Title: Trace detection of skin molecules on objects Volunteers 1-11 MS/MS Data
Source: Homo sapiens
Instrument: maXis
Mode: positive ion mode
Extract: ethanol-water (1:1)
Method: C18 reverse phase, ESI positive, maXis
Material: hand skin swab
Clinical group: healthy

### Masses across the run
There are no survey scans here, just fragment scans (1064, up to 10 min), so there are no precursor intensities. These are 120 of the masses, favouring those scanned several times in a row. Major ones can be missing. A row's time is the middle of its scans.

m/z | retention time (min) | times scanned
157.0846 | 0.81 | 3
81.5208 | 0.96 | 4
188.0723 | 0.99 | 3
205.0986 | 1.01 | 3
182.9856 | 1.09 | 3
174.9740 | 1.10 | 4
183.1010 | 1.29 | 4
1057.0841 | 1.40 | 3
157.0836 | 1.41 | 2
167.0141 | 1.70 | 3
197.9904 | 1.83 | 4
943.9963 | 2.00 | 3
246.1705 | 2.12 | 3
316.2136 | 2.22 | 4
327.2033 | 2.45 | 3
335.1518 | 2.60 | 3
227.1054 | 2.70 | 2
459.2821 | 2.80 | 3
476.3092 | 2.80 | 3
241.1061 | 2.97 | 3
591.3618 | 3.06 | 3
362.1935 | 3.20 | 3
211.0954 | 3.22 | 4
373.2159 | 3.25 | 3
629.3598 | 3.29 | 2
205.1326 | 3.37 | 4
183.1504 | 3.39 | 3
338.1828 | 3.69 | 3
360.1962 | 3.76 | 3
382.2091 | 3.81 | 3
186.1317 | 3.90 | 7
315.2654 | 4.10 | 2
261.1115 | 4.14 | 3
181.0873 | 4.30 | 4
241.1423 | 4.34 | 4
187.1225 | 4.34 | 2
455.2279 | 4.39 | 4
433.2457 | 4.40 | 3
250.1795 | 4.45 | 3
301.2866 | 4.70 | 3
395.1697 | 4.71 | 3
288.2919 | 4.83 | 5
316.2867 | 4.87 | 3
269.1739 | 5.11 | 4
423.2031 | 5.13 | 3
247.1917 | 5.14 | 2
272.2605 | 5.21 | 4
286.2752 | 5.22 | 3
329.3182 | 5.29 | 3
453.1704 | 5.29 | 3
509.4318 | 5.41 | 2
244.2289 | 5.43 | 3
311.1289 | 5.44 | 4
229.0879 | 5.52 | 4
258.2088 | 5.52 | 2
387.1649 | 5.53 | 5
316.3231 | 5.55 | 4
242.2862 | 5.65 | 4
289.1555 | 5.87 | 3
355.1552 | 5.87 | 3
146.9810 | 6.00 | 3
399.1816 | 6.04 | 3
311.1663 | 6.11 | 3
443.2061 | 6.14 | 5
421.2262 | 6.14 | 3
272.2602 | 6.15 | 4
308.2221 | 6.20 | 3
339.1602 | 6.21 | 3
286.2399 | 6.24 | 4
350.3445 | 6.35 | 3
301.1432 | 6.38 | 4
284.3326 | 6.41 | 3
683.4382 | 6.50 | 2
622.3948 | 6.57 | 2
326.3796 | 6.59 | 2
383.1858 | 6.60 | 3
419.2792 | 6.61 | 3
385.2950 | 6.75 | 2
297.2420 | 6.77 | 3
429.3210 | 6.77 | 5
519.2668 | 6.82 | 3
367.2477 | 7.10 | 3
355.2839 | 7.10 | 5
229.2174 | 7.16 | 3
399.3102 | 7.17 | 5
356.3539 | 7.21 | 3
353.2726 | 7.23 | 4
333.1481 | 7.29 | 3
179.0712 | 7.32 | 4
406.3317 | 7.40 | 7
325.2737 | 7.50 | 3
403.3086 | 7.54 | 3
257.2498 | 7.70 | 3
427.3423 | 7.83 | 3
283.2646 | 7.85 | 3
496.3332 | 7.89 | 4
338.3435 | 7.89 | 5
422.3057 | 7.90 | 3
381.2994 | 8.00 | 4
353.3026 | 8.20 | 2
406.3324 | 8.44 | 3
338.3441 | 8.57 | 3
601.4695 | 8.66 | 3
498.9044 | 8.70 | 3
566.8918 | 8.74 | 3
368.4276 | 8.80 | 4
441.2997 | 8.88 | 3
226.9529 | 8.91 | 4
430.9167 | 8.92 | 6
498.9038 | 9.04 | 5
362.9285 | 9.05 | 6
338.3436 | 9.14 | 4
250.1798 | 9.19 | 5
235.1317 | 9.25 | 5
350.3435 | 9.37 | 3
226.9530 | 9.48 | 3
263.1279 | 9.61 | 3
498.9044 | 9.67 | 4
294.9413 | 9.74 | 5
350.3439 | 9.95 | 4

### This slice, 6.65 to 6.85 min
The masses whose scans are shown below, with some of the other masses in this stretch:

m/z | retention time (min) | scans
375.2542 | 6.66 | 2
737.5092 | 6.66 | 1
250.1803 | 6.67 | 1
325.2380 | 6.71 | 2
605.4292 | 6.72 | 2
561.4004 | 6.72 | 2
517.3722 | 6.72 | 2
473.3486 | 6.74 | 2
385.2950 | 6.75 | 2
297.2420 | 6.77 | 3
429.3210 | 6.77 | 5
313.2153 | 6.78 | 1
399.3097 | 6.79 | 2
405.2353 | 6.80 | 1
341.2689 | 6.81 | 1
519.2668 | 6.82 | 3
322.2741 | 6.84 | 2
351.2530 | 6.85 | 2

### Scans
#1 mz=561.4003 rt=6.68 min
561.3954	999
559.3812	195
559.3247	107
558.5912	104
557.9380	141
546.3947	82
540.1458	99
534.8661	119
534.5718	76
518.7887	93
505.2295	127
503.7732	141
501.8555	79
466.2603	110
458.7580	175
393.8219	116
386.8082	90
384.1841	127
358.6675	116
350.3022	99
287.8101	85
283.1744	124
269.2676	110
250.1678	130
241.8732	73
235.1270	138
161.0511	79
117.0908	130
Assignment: Ion formula probably C28H58NaO9+. Another ion of the same compound would help confirm this.

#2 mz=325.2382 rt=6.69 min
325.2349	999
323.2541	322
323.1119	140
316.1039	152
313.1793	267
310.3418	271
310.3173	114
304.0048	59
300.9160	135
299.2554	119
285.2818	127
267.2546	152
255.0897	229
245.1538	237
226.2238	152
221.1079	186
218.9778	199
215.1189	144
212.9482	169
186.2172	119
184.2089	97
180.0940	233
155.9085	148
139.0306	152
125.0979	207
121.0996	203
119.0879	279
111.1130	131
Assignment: Ion formula probably C17H34NaO4+. Another ion of the same compound would help confirm this. Much of the strong signal is not assigned to this ion.

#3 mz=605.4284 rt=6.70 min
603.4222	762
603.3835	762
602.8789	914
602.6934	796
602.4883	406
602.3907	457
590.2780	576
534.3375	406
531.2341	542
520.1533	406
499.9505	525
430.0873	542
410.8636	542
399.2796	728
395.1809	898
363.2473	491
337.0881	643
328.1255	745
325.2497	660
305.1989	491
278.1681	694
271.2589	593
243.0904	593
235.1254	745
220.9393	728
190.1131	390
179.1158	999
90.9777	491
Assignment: Ion formula probably C30H62NaO10+. Another ion of the same compound would help confirm this.

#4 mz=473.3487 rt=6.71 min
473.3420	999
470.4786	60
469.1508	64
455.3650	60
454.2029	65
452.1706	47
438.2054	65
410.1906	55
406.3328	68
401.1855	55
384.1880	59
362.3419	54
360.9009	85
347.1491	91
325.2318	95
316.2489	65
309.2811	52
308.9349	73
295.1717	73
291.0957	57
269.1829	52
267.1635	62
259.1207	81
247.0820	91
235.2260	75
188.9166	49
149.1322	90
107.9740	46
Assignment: Ion formula probably C24H50NaO7+. Another ion of the same compound would help confirm this.

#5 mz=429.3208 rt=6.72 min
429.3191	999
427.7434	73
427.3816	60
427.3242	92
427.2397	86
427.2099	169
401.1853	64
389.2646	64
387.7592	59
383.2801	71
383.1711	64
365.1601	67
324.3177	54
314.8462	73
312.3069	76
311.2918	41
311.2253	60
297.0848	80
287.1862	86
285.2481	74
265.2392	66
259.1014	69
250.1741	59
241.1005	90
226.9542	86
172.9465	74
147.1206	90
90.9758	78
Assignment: Ion formula probably C22H46NaO6+. Another ion of the same compound would help confirm this.

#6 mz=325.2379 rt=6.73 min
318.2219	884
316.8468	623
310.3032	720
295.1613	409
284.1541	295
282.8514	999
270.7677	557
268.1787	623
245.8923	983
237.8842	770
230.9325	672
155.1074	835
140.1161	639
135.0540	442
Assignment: Ion formula probably C17H34NaO4+. Another ion of the same compound would help confirm this. Much of the strong signal is not assigned to this ion.

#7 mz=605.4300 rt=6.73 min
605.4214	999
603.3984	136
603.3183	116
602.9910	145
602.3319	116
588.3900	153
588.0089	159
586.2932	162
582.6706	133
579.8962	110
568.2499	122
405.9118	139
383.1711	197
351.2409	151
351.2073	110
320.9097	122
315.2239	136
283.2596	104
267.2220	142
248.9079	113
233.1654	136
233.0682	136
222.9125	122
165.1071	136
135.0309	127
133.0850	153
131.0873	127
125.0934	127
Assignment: Ion formula probably C30H62NaO10+. Another ion of the same compound would help confirm this. Much of the strong signal is not assigned to this ion.

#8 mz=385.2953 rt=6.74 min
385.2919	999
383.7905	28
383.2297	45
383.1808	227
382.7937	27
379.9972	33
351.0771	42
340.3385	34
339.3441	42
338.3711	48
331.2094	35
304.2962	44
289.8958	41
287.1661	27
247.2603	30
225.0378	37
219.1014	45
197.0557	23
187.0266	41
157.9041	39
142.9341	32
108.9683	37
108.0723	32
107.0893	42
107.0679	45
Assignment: Ion formula probably C20H42NaO5+. Another ion of the same compound would help confirm this.

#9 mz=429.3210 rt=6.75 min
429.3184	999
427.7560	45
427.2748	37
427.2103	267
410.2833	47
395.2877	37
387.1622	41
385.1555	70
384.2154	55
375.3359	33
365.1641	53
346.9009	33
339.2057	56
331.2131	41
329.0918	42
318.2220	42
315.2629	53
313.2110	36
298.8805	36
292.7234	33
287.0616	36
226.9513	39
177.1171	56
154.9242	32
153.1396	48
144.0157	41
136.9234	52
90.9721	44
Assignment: Ion formula probably C22H46NaO6+. Another ion of the same compound would help confirm this.

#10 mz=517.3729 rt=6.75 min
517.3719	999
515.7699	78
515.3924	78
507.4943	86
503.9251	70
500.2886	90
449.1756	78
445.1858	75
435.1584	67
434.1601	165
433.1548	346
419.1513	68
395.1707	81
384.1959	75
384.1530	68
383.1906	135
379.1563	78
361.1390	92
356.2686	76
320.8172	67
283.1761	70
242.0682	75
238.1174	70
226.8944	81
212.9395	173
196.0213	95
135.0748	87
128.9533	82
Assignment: Ion formula probably C26H54NaO8+. Another ion of the same compound would help confirm this.

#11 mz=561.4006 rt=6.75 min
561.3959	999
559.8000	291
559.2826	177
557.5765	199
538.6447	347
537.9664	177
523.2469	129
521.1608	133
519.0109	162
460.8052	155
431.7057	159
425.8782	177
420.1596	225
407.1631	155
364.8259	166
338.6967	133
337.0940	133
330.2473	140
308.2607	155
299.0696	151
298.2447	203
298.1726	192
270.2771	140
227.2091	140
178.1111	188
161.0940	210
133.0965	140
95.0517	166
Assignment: Ion formula probably C28H58NaO9+. Another ion of the same compound would help confirm this. Much of the strong signal is not assigned to this ion.

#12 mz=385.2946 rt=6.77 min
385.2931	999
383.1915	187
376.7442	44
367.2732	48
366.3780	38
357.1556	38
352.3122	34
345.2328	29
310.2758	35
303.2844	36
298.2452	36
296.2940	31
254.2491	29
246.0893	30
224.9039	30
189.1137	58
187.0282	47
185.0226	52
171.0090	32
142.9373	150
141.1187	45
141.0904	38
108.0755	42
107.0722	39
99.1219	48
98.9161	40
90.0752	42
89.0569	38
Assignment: Ion formula probably C20H42NaO5+. Another ion of the same compound would help confirm this.

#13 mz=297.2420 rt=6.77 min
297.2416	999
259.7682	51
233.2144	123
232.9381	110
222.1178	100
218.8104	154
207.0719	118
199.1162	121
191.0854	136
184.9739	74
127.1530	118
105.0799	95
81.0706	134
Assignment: Ion formula probably C16H34NaO3+. Another ion of the same compound would help confirm this.

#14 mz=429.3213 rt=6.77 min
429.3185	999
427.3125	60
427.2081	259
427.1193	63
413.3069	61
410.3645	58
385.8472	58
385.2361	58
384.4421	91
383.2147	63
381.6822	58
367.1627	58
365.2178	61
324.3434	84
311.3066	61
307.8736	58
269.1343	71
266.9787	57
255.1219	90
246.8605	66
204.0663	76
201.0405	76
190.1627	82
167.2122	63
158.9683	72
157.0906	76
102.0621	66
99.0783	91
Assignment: Ion formula probably C22H46NaO6+. Another ion of the same compound would help confirm this.

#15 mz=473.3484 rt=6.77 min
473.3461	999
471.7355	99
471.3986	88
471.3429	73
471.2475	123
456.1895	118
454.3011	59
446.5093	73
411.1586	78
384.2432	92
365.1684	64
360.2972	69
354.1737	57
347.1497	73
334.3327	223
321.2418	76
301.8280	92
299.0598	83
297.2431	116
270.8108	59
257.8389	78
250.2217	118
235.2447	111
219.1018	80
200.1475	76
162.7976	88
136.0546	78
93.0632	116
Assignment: Ion formula probably C24H50NaO7+. Another ion of the same compound would help confirm this.

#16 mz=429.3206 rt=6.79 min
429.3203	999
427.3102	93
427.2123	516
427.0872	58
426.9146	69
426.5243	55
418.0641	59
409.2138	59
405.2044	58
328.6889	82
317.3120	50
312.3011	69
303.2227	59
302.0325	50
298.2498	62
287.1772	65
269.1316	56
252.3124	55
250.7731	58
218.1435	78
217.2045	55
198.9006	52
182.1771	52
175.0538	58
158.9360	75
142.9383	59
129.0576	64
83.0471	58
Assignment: Ion formula probably C22H46NaO6+. Another ion of the same compound would help confirm this.

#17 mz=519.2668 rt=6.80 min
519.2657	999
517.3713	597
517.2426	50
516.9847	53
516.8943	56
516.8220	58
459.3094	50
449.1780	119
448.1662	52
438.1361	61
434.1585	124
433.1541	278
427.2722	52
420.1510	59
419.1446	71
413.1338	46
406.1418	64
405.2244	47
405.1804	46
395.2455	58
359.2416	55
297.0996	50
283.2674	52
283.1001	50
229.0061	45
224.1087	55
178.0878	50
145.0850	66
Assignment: Ion formula probably C34H35N2O3+.

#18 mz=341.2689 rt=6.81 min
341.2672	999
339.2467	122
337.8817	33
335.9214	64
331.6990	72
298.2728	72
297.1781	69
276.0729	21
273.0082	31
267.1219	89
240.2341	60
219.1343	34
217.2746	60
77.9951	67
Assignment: Ion formula probably C18H38NaO4+. Another ion of the same compound would help confirm this.

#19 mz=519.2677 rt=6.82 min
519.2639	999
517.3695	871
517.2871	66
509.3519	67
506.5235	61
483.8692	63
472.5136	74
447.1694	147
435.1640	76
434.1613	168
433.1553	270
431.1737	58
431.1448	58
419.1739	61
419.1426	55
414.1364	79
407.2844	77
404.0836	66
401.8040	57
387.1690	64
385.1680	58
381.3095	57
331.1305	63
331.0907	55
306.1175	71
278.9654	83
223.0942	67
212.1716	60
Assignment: Ion formula probably C34H35N2O3+.

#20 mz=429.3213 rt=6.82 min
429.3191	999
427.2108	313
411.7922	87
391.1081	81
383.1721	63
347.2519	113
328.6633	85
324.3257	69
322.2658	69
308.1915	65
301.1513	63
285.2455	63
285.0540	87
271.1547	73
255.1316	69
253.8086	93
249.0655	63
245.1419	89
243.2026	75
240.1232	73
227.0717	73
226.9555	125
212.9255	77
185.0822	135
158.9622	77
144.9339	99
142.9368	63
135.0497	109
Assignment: Ion formula probably C22H46NaO6+. Another ion of the same compound would help confirm this.

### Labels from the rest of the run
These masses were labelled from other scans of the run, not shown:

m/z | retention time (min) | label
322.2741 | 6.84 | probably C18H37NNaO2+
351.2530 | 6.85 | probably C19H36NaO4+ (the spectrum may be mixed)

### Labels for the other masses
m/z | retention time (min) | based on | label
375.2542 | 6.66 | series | probably an ethoxylated polymer, in a series with steps of C2H4O
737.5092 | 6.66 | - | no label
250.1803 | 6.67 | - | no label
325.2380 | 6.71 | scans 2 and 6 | tentatively C17H34NaO4+ (the spectrum may be mixed)
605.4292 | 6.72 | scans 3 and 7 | tentatively C30H62NaO10+, in a PEG-type series, so probably a contaminant
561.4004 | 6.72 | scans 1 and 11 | tentatively C28H58NaO9+, in a PEG-type series, so probably a contaminant
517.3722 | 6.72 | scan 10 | tentatively C26H54NaO8+, in a PEG-type series, so probably a contaminant
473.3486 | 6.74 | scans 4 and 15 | tentatively C24H50NaO7+, in a PEG-type series, so probably a contaminant
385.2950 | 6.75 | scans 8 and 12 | tentatively C20H42NaO5+, in a PEG-type series, so probably a contaminant
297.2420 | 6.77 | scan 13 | tentatively C16H34NaO3+, in a PEG-type series, so probably a contaminant
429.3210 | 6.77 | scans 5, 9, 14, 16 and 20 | tentatively C22H46NaO6+, in a PEG-type series, so probably a contaminant
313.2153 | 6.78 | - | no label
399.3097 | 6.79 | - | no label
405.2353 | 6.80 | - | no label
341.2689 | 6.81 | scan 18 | tentatively C18H38NaO4+, in a PEG-type series, so probably a contaminant
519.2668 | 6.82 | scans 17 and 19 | tentatively C34H35N2O3+